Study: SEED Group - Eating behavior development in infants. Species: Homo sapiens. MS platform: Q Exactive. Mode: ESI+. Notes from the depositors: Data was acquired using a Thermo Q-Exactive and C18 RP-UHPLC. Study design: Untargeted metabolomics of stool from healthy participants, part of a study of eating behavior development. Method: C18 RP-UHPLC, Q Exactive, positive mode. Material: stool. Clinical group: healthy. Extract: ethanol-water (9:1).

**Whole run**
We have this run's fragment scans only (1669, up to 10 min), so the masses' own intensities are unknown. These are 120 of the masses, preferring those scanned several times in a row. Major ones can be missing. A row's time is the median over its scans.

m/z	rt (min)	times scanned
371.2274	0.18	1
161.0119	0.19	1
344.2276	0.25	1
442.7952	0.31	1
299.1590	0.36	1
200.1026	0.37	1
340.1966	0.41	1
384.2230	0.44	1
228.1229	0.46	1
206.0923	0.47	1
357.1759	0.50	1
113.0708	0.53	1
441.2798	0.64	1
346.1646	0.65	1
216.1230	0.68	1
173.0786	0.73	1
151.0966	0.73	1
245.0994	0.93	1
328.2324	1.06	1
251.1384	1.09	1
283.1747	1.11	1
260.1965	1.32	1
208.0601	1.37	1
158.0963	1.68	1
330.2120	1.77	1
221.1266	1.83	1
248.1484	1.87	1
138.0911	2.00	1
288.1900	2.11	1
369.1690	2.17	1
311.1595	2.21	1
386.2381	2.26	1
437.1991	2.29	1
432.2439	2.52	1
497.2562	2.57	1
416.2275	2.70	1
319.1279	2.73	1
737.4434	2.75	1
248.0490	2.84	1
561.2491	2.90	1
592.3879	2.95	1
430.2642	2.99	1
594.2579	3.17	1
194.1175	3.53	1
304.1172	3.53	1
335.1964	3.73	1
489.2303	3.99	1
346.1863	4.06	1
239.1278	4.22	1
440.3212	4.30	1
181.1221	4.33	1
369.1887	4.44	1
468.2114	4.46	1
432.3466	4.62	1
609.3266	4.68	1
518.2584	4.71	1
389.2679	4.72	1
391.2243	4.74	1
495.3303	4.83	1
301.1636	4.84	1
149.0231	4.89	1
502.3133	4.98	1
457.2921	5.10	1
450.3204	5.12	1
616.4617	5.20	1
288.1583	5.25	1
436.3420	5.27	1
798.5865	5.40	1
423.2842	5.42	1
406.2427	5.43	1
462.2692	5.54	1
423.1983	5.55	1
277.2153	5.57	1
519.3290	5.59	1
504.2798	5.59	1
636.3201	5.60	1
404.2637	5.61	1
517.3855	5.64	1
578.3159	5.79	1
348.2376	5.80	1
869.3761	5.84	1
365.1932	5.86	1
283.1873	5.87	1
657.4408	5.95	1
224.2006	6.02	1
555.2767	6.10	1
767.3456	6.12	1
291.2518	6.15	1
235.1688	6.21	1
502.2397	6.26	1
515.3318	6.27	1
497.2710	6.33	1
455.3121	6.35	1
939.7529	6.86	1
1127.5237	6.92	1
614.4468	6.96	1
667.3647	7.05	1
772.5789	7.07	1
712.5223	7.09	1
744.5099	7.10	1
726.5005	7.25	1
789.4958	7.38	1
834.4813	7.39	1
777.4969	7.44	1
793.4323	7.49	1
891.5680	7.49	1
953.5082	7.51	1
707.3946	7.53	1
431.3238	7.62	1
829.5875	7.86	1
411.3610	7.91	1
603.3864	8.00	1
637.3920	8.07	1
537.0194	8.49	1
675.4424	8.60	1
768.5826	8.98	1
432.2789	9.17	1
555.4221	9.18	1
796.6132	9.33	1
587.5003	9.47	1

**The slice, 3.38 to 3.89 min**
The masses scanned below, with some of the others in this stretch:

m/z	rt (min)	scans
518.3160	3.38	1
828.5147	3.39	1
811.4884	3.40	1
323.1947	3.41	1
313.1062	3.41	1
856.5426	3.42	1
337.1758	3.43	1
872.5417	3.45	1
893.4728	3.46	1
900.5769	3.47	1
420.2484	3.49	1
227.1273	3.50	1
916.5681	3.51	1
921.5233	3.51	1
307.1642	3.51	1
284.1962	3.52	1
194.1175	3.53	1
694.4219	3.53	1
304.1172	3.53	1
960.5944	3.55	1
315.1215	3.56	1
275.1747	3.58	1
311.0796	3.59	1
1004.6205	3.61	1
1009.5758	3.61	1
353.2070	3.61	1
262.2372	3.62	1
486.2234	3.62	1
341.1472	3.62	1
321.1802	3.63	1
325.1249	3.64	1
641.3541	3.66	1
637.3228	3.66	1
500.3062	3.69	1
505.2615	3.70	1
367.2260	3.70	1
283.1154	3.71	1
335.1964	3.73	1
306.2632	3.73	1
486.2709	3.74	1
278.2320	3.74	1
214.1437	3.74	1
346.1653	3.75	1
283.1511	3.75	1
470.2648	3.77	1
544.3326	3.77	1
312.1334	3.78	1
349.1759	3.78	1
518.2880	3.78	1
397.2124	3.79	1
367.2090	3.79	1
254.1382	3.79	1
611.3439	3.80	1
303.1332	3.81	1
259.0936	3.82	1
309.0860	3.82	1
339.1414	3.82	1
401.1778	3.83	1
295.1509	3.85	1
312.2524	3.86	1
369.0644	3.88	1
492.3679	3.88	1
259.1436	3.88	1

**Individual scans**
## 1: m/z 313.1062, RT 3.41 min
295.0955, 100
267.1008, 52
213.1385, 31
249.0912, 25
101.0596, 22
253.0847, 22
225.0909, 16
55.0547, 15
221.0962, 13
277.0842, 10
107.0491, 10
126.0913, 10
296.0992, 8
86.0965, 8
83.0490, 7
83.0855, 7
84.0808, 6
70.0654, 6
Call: Likely formula C18H16O5 ([M+H]+, ion C18H17O5+). (p = 0.93).
Fragment ions:
- m/z 55.0547 C4H7+
- m/z 83.0490 C5H7O+
- m/z 83.0855 C6H11+
- m/z 101.0596 C5H9O2+
- m/z 107.0491 C7H7O+
- m/z 221.0962 C16H13O+
- m/z 225.0909 C15H13O2+
- m/z 249.0912 C17H13O2+
- m/z 253.0847 C16H13O3+
- m/z 267.1008 C17H15O3+
- m/z 277.0842 C18H13O3+
- m/z 295.0955 C18H15O4+

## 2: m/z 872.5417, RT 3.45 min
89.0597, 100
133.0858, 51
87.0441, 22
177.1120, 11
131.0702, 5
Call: [M+NH4]+ of C38H78O20, probably OCCOCCOCCOCCOCCOCCOCCOCCOCCOCCOCCOCCOCCOCCOCCOCCOCCOCCOCCO. (p = 0.73). Class: Organooxygen compounds.
Fragment ions:
- m/z 87.0441 C4H7O2+
- m/z 89.0597 C4H9O2+ (*CCOCCO)
- m/z 131.0702 C6H11O3+
- m/z 177.1120 C8H17O4+ (*CCOCCOCCOCCO)
Chance of each structure for C38H78O20 [M+NH4]+:
- OCCOCCOCCOCCOCCOCCOCCOCCOCCOCCOCCOCCOCCOCCOCCOCCOCCOCCOCCO: 0.73
- something else: 0.27

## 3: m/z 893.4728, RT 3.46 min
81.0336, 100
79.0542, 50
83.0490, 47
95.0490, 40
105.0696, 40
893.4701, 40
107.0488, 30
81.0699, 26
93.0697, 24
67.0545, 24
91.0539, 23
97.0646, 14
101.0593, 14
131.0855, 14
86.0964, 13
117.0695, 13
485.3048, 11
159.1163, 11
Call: Appears at about the same time as scan 2, and the two masses fit one molecule, C38H78O20, as [M+NH4]+ there and [M+K]+ here. Going by this scan only: Fragments with one fitting formula: 159.1163 C12H15+, 131.0855 C10H11+, 117.0695 C9H9+, 105.0696 C8H9+, 93.0697 C7H9+, 91.0539 C7H7+, 86.0964 C5H12N+, 81.0699 C6H9+, 81.0336 C5H5O+, 79.0542 C6H7+, 67.0545 C5H7+. Possible markers: 91.0539 (benzyl or tropylium).

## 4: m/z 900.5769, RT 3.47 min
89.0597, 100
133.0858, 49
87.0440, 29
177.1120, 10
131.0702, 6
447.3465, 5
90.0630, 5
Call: Best ion formula, uncertain: C40H86NO20+. (p = 0.51).
Fragment ions:
- m/z 87.0440 C4H7O2+
- m/z 89.0597 C4H9O2+
- m/z 131.0702 C6H11O3+
- m/z 177.1120 C8H17O4+
- m/z 447.3465 C28H47O4+

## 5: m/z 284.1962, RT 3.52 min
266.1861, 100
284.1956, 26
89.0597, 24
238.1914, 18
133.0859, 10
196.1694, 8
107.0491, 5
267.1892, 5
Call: Composition C14H26N3O3+; not identified further. (p = 0.97).
Fragment ions:
- m/z 107.0491 C7H7O+
- m/z 196.1694 C12H22NO+
- m/z 238.1914 C13H24N3O+
- m/z 266.1861 C14H24N3O2+
- m/z 284.1956 C14H26N3O3+ precursor

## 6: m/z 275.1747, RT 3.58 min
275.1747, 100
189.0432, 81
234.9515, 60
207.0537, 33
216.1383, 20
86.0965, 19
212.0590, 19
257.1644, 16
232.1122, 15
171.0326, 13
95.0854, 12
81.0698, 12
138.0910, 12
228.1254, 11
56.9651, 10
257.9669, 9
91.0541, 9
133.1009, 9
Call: Best ion formula, uncertain: C16H23N2O2+. Much of the strong signal is not assigned to this ion.

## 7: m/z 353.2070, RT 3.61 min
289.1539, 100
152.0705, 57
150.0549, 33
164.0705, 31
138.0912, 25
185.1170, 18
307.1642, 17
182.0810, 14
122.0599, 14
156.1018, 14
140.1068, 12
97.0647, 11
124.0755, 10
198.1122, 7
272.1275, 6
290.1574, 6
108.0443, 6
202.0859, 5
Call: Best ion formula, uncertain: C18H29N2O5+. (p = 0.56).
Fragment ions:
- m/z 97.0647 C6H9O+
- m/z 108.0443 C6H6NO+
- m/z 122.0599 C7H8NO+
- m/z 124.0755 C7H10NO+
- m/z 138.0912 C8H12NO+
- m/z 140.1068 C8H14NO+
- m/z 150.0549 C8H8NO2+
- m/z 152.0705 C8H10NO2+
- m/z 156.1018 C8H14NO2+
- m/z 164.0705 C9H10NO2+
- m/z 182.0810 C9H12NO3+
- m/z 185.1170 C10H17O3+
- m/z 198.1122 C10H16NO3+
- m/z 272.1275 C16H18NO3+
- m/z 289.1539 C16H21N2O3+
- m/z 307.1642 C16H23N2O4+

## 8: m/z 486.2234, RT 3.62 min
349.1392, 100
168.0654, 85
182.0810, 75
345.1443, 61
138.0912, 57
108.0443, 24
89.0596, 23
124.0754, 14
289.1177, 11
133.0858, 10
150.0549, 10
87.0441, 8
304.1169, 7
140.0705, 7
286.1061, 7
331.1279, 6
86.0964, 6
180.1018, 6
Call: Fragments with one fitting formula: 89.0596 C4H9O2+, 87.0441 C4H7O2+, 86.0964 C5H12N+. Possible markers: 89.0596 (polyethylene glycol unit). Ranked ion formulas (unconfirmed): C23H37NO8P+ 0.46.

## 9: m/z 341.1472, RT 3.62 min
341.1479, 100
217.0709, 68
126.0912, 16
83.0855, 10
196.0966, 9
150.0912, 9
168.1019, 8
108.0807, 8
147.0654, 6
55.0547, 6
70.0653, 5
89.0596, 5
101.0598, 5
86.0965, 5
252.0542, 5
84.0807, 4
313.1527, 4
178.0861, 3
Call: Best ion formula, uncertain: C17H22N2NaO4+. This scan alone may not settle the call. (p = 0.80).
Fragment ions:
- m/z 55.0547 C4H7+
- m/z 70.0653 C4H8N+
- m/z 83.0855 C6H11+
- m/z 84.0807 C5H10N+
- m/z 86.0965 C5H12N+
- m/z 101.0598 C5H9O2+
- m/z 108.0807 C7H10N+
- m/z 126.0912 C7H12NO+
- m/z 147.0654 C6H11O4+
- m/z 150.0912 C9H12NO+
- m/z 168.1019 C9H14NO2+
- m/z 178.0861 C10H12NO2+
- m/z 196.0966 C10H14NO3+
- m/z 217.0709 C10H12NNaO3+•
- m/z 313.1527 C16H22N2NaO3+
- m/z 341.1479 C17H22N2NaO4+ precursor

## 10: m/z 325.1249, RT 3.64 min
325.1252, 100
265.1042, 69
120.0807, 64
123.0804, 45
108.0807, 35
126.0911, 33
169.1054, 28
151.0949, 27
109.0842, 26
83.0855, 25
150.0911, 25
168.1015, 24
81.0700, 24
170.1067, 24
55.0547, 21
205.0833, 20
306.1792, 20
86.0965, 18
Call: Losses from the precursor: C2H4O2 to 265.1042. Fragments with one fitting formula: 120.0807 C8H10N+, 108.0807 C7H10N+, 86.0965 C5H12N+, 83.0855 C6H11+, 81.0700 C6H9+, 55.0547 C4H7+. Possible markers: 120.0807 (phenylalanine immonium), 86.0965 (leucine or isoleucine immonium).

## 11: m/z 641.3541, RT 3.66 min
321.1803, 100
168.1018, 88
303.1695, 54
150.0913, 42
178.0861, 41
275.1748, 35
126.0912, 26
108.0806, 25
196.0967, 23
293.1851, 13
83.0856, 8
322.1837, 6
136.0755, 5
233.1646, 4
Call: Best ion formula, uncertain: C34H49N4O8+. This ion alone may not settle the call. (p = 0.87).
Fragment ions:
- m/z 83.0856 C6H11+
- m/z 108.0806 C7H10N+
- m/z 126.0912 C7H12NO+
- m/z 136.0755 C8H10NO+
- m/z 150.0913 C9H12NO+
- m/z 168.1018 C9H14NO2+
- m/z 178.0861 C10H12NO2+
- m/z 196.0967 C10H14NO3+
- m/z 233.1646 C14H21N2O+
- m/z 275.1748 C16H23N2O2+
- m/z 293.1851 C16H25N2O3+
- m/z 303.1695 C17H23N2O3+
- m/z 321.1803 C17H25N2O4+

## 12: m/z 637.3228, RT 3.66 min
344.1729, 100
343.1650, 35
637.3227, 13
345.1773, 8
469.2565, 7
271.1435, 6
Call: Likely formula C17H22N2O4 ([2M+H]+, ion C34H45N4O8+). This ion alone may not settle the call. (p = 0.82).
Fragment ions:
- m/z 271.1435 C16H19N2O2+
- m/z 343.1650 C19H23N2O4+
- m/z 344.1729 C19H24N2O4+•
- m/z 637.3227 C34H45N4O8+ precursor

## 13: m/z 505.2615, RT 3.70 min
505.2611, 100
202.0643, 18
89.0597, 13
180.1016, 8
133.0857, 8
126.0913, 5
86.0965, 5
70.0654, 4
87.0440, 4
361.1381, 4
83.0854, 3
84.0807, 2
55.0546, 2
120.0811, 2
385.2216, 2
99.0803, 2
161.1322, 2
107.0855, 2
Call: Fragments with one fitting formula: 161.1322 C12H17+, 126.0913 C7H12NO+, 120.0811 C8H10N+, 107.0855 C8H11+, 89.0597 C4H9O2+, 87.0440 C4H7O2+, 86.0965 C5H12N+, 84.0807 C5H10N+, 83.0854 C6H11+, 70.0654 C4H8N+, 55.0546 C4H7+. Possible markers: 89.0597 (polyethylene glycol unit), 86.0965 (leucine or isoleucine immonium), 70.0654 (proline immonium).

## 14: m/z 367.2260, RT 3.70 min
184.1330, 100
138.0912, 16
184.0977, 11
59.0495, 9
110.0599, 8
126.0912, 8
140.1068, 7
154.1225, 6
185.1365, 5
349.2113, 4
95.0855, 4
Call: Best ion formula, uncertain: C24H31O3+. This scan alone may not settle the call. Much of the strong signal is not assigned to this ion.

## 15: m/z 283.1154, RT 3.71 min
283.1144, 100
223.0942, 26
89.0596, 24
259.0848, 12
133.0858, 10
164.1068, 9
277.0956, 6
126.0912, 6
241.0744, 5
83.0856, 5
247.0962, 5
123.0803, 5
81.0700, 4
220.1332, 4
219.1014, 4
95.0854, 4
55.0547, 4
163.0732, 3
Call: Likely formula C12H20O6 ([M+Na]+, ion C12H20NaO6+). (p = 0.83).
Fragment ions:
- m/z 55.0547 C4H7+
- m/z 81.0700 C6H9+
- m/z 83.0856 C6H11+
- m/z 89.0596 C4H9O2+
- m/z 95.0854 C7H11+
- m/z 123.0803 C8H11O+
- m/z 163.0732 C8H12NaO2+
- m/z 223.0942 C10H16NaO4+
- m/z 283.1144 C12H20NaO6+ precursor

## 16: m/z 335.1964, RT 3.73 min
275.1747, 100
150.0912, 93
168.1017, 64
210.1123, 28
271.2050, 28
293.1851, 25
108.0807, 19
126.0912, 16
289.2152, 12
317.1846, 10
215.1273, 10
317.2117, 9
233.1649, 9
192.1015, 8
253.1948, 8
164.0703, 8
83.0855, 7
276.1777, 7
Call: The ion at 168.1017 would be the monomer if this is a proton-bound dimer. Losses from the precursor: C2H2O to 293.1851, C2H4O2 to 275.1747. Ranked ion formulas (unconfirmed): C18H27N2O4+ 0.83. The first would be C18H26N2O4 as [M+H]+. Assuming C18H27N2O4+: fragment formulas: 317.1846 C18H25N2O3+, 293.1851 C16H25N2O3+, 275.1747 C16H23N2O2+, 233.1649 C14H21N2O+, 215.1273 C11H19O4+, 210.1123 C11H16NO3+, 192.1015 C11H14NO2+, 168.1017 C9H14NO2+, 164.0703 C9H10NO2+, 150.0912 C9H12NO+, 126.0912 C7H12NO+, 108.0807 C7H10N+, 83.0855 C6H11+.

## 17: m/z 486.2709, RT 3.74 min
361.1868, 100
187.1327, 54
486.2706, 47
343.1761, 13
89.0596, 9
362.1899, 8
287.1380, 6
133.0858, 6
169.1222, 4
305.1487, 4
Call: Fragments with one fitting formula: 89.0596 C4H9O2+.

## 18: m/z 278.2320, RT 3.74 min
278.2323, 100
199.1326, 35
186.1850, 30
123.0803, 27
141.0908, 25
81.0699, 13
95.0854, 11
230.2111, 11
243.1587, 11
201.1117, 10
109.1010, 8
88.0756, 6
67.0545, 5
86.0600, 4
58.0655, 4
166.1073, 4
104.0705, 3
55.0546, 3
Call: Likely formula C14H31NO4 ([M+H]+, ion C14H32NO4+). (p = 0.85). Class: Organonitrogen compounds. This scan alone may not settle the call.
Fragment ions:
- m/z 55.0546 C4H7+
- m/z 58.0655 C3H8N+
- m/z 67.0545 C5H7+
- m/z 81.0699 C6H9+
- m/z 86.0600 C4H8NO+
- m/z 88.0756 C4H10NO+
- m/z 95.0854 C7H11+
- m/z 104.0705 C4H10NO2+
- m/z 109.1010 C8H13+
- m/z 123.0803 C8H11O+
- m/z 141.0908 C8H13O2+
- m/z 166.1073 C6H16NO4+
- m/z 186.1850 C11H24NO+
- m/z 230.2111 C13H28NO2+
- m/z 278.2323 C14H32NO4+ precursor
Chance of each structure for C14H31NO4 [M+H]+:
- CCCCCCCC[N+]([O-])(CCO)CCOCCO (in silico): 0.15
- 3-[2,3-dihydroxypropyl(octyl)amino]propane-1,2-diol, CCCCCCCCN(CC(O)CO)CC(O)CO: 0.03
- something else: 0.82

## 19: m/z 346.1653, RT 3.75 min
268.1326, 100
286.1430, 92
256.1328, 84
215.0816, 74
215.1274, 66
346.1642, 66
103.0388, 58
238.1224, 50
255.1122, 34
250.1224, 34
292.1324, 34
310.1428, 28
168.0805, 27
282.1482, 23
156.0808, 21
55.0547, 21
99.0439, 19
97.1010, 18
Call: Likely formula C19H23NO5 ([M+H]+, ion C19H24NO5+). (p = 0.86).
Fragment ions:
- m/z 55.0547 C4H7+
- m/z 97.1010 C7H13+
- m/z 99.0439 C5H7O2+
- m/z 103.0388 C4H7O3+
- m/z 156.0808 C11H10N+
- m/z 168.0805 C12H10N+
- m/z 215.1274 C11H19O4+
- m/z 238.1224 C16H16NO+
- m/z 250.1224 C17H16NO+
- m/z 256.1328 C16H18NO2+
- m/z 268.1326 C17H18NO2+
- m/z 282.1482 C18H20NO2+
- m/z 286.1430 C17H20NO3+
- m/z 292.1324 C19H18NO2+
- m/z 310.1428 C19H20NO3+
- m/z 346.1642 C19H24NO5+ precursor

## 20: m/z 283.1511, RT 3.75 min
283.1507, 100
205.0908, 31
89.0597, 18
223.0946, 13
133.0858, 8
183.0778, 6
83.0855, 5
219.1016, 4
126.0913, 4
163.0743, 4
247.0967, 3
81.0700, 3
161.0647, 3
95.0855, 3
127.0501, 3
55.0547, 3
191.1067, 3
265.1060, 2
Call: Best ion formula, uncertain: C13H24NaO5+. (p = 0.59).
Fragment ions:
- m/z 55.0547 C4H7+
- m/z 81.0700 C6H9+
- m/z 83.0855 C6H11+
- m/z 89.0597 C4H9O2+
- m/z 95.0855 C7H11+
- m/z 163.0743 C10H11O2+
- m/z 191.1067 C12H15O2+
- m/z 223.0946 C10H16NaO4+
- m/z 283.1507 C13H24NaO5+ precursor

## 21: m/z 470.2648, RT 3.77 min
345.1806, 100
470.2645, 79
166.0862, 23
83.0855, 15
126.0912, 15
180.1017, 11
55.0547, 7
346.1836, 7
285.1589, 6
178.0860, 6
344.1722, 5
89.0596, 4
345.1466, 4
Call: Best ion formula, uncertain: C26H36N3O5+. May be an in-source fragment. (p = 0.85).
Fragment ions:
- m/z 55.0547 C4H7+
- m/z 83.0855 C6H11+
- m/z 126.0912 C7H12NO+
- m/z 166.0862 C9H12NO2+
- m/z 178.0860 C10H12NO2+
- m/z 180.1017 C10H14NO2+
- m/z 285.1589 C17H21N2O2+
- m/z 345.1466 C23H21O3+
- m/z 345.1806 C19H25N2O4+
- m/z 470.2645 C26H36N3O5+ precursor

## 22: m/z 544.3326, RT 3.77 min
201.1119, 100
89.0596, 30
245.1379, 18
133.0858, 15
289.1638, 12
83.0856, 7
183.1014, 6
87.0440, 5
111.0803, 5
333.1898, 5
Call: Tentatively O=C(CCCCCCC(=O)OCCOCCOCCOCCO)OCCOCCOCCOCCO (C24H46O12, [M+NH4]+). (p = 0.62). Class: Fatty Acyls.
Fragment ions:
- m/z 83.0856 C6H11+
- m/z 87.0440 C4H7O2+
- m/z 89.0596 C4H9O2+
- m/z 111.0803 C7H11O+
- m/z 183.1014 C10H15O3+
- m/z 201.1119 C10H17O4+
- m/z 245.1379 C12H21O5+
- m/z 289.1638 C14H25O6+
Chance of each structure for C24H46O12 [M+NH4]+:
- O=C(CCCCCCC(=O)OCCOCCOCCOCCO)OCCOCCOCCOCCO: 0.62
- something else: 0.38

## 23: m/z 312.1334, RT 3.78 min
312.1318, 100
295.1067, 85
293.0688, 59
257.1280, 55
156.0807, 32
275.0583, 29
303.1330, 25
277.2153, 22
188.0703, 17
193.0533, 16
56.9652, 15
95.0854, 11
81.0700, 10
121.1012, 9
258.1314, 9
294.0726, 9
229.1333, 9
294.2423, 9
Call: Losses from the precursor: NH3 to 295.1067. Fragments with one fitting formula: 156.0807 C11H10N+, 121.1012 C9H13+, 95.0854 C7H11+, 81.0700 C6H9+.

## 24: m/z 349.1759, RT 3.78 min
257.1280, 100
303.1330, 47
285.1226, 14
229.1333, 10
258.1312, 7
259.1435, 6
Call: Likely formula C18H24N2O5 ([M+H]+, ion C18H25N2O5+). (p = 0.72).
Fragment ions:
- m/z 229.1333 C14H17N2O+
- m/z 257.1280 C15H17N2O2+
- m/z 259.1435 C15H19N2O2+
- m/z 285.1226 C16H17N2O3+
- m/z 303.1330 C16H19N2O4+

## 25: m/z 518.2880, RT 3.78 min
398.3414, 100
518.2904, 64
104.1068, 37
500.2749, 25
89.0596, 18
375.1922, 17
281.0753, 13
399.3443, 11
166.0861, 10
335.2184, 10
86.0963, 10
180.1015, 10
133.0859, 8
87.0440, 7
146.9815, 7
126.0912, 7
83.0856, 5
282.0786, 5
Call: Fragments with one fitting formula: 104.1068 C5H14NO+, 89.0596 C4H9O2+, 87.0440 C4H7O2+, 86.0963 C5H12N+, 83.0856 C6H11+. Possible markers: 104.1068 (choline), 89.0596 (polyethylene glycol unit).

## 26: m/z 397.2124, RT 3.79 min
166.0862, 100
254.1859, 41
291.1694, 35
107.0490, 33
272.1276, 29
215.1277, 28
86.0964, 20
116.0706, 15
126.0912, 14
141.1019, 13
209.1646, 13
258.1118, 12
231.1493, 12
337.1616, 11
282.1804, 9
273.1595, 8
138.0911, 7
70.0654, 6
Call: Best ion formula, uncertain: C23H29N2O4+. (p = 0.61).
Fragment ions:
- m/z 70.0654 C4H8N+
- m/z 86.0964 C5H12N+
- m/z 107.0490 C7H7O+
- m/z 116.0706 C5H10NO2+
- m/z 126.0912 C7H12NO+
- m/z 138.0911 C8H12NO+
- m/z 141.1019 C7H13N2O+
- m/z 166.0862 C9H12NO2+
- m/z 209.1646 C12H21N2O+
- m/z 215.1277 C11H19O4+
- m/z 231.1493 C14H19N2O+
- m/z 258.1118 C15H16NO3+
- m/z 272.1276 C16H18NO3+
- m/z 273.1595 C16H21N2O2+
- m/z 291.1694 C16H23N2O3+

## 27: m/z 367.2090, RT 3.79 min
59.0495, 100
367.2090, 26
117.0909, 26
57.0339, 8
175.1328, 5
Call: Likely formula C18H32O6 ([M+Na]+, ion C18H32NaO6+). (p = 0.80).
Fragment ions:
- m/z 57.0339 C3H5O+
- m/z 59.0495 C3H7O+
- m/z 117.0909 C6H13O2+
- m/z 175.1328 C9H19O3+
- m/z 367.2090 C18H32NaO6+ precursor

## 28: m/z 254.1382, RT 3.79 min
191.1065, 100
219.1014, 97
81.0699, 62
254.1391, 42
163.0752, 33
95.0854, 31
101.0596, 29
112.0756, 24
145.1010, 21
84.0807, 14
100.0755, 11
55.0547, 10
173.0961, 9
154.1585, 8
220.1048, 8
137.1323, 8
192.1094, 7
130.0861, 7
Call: Composition C13H20NO4+; not identified further. (p = 1.00). Class: Phenylpropanoic acids.
Fragment ions:
- m/z 55.0547 C4H7+
- m/z 81.0699 C6H9+
- m/z 95.0854 C7H11+
- m/z 101.0596 C5H9O2+
- m/z 137.1323 C10H17+
- m/z 145.1010 C11H13+
- m/z 154.1585 C10H20N+
- m/z 163.0752 C10H11O2+
- m/z 173.0961 C12H13O+
- m/z 191.1065 C12H15O2+
- m/z 219.1014 C13H15O3+
- m/z 254.1391 C13H20NO4+ precursor

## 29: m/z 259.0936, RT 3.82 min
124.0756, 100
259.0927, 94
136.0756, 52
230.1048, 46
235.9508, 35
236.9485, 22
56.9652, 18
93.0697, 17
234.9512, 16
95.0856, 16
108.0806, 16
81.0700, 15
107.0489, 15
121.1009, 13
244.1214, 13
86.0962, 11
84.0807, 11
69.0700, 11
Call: Fragments with one fitting formula: 121.1009 C9H13+, 108.0806 C7H10N+, 95.0856 C7H11+, 93.0697 C7H9+, 86.0962 C5H12N+, 84.0807 C5H10N+, 81.0700 C6H9+, 69.0700 C5H9+.

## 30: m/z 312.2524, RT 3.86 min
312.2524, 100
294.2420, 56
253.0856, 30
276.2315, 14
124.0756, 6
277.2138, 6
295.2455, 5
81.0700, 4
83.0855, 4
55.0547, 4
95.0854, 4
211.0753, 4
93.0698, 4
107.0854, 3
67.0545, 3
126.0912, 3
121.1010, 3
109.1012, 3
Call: Composition C18H34NO3+; not identified further. (p = 0.98).
Fragment ions:
- m/z 55.0547 C4H7+
- m/z 67.0545 C5H7+
- m/z 81.0700 C6H9+
- m/z 83.0855 C6H11+
- m/z 93.0698 C7H9+
- m/z 95.0854 C7H11+
- m/z 107.0854 C8H11+
- m/z 109.1012 C8H13+
- m/z 121.1010 C9H13+
- m/z 124.0756 C7H10NO+
- m/z 126.0912 C7H12NO+
- m/z 276.2315 C18H30NO+
- m/z 294.2420 C18H32NO2+
- m/z 312.2524 C18H34NO3+ precursor

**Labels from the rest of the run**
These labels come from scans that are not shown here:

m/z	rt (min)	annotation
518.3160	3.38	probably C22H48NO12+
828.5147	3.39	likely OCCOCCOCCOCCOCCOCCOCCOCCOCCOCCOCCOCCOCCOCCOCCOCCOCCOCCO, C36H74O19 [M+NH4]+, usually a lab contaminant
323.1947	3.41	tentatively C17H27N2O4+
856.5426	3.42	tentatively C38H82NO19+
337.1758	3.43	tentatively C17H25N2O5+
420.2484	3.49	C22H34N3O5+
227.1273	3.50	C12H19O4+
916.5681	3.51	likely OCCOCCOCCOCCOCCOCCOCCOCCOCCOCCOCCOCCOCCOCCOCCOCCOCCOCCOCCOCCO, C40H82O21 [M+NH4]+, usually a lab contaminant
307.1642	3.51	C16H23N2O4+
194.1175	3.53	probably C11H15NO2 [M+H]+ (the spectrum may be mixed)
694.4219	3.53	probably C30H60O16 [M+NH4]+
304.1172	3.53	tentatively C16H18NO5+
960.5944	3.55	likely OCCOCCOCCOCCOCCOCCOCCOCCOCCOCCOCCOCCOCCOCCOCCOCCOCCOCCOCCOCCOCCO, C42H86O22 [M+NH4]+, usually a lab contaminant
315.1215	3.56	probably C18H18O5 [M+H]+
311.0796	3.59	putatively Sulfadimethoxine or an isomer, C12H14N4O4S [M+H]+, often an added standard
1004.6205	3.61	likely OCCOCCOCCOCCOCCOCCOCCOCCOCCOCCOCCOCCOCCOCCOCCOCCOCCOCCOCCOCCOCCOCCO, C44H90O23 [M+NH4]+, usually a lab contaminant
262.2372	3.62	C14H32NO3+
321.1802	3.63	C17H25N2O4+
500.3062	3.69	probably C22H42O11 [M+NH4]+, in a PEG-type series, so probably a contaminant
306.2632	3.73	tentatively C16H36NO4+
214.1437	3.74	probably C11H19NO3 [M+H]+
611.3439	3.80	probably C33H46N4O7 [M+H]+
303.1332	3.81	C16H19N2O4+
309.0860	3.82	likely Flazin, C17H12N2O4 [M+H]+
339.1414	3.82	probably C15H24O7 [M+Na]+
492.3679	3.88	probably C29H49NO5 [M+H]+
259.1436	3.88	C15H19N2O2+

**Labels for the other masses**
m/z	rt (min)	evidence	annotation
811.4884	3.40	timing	probably [M+H]+ of the molecule that gives 828.5147 (C36H74O19), usually a lab contaminant
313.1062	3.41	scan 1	probably C18H16O5 [M+H]+
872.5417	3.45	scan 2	likely OCCOCCOCCOCCOCCOCCOCCOCCOCCOCCOCCOCCOCCOCCOCCOCCOCCOCCOCCO, C38H78O20 [M+NH4]+, usually a lab contaminant
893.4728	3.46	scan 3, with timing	probably [M+K]+ of the molecule that gives 872.5417 (C38H78O20), usually a lab contaminant
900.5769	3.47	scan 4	tentatively C40H86NO20+
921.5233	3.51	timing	probably [M+Na]+ of the molecule that gives 916.5681 (C40H82O21), usually a lab contaminant
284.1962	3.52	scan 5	C14H26N3O3+
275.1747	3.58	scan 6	tentatively C16H23N2O2+ (the spectrum may be mixed)
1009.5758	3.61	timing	probably [M+Na]+ of the molecule that gives 1004.6205 (C44H90O23), usually a lab contaminant
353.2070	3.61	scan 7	tentatively C18H29N2O5+
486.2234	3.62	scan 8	unknown
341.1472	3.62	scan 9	tentatively C17H22N2NaO4+
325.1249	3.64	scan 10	unknown
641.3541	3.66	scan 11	tentatively C34H49N4O8+
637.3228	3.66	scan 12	probably C17H22N2O4 [2M+H]+
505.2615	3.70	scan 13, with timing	probably [M+Na]+ of the molecule that gives 500.3062 (C22H42O11), in a PEG-type series, so probably a contaminant
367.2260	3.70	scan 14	tentatively C24H31O3+ (the spectrum may be mixed)
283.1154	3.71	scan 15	probably C12H20O6 [M+Na]+
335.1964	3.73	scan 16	unknown
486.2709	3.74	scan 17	unknown
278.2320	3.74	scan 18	probably C14H31NO4 [M+H]+
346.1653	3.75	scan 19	probably C19H23NO5 [M+H]+
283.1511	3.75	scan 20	tentatively C13H24NaO5+
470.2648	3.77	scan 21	tentatively C26H36N3O5+
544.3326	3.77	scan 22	tentatively O=C(CCCCCCC(=O)OCCOCCOCCOCCO)OCCOCCOCCOCCO, C24H46O12 [M+NH4]+, usually a lab contaminant
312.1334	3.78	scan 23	unknown
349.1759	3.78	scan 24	probably C18H24N2O5 [M+H]+
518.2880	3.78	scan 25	unknown
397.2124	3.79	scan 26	tentatively C23H29N2O4+
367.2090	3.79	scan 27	probably C18H32O6 [M+Na]+
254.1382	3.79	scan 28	C13H20NO4+
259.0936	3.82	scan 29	unknown
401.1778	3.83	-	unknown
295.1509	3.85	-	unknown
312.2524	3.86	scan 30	C18H34NO3+
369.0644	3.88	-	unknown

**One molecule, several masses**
- At 3.39 min, 2 masses probably come from one molecule, likely OCCOCCOCCOCCOCCOCCOCCOCCOCCOCCOCCOCCOCCOCCOCCOCCOCCOCCO (C36H74O19), usually a lab contaminant: 828.5147 [M+NH4]+ and 811.4884 [M+H]+.
- At 3.45 min, 2 masses probably come from one molecule, likely OCCOCCOCCOCCOCCOCCOCCOCCOCCOCCOCCOCCOCCOCCOCCOCCOCCOCCOCCO (C38H78O20), usually a lab contaminant: 872.5417 [M+NH4]+ and 893.4728 [M+K]+.
- At 3.51 min, 2 masses probably come from one molecule, likely OCCOCCOCCOCCOCCOCCOCCOCCOCCOCCOCCOCCOCCOCCOCCOCCOCCOCCOCCOCCO (C40H82O21), usually a lab contaminant: 916.5681 [M+NH4]+ and 921.5233 [M+Na]+.
- At 3.61 min, 2 masses probably come from one molecule, likely OCCOCCOCCOCCOCCOCCOCCOCCOCCOCCOCCOCCOCCOCCOCCOCCOCCOCCOCCOCCOCCOCCO (C44H90O23), usually a lab contaminant: 1004.6205 [M+NH4]+ and 1009.5758 [M+Na]+.
- At 3.69 min, 2 masses probably come from one molecule, C22H42O11, in a PEG-type series, so probably a contaminant: 500.3062 [M+NH4]+ and 505.2615 [M+Na]+.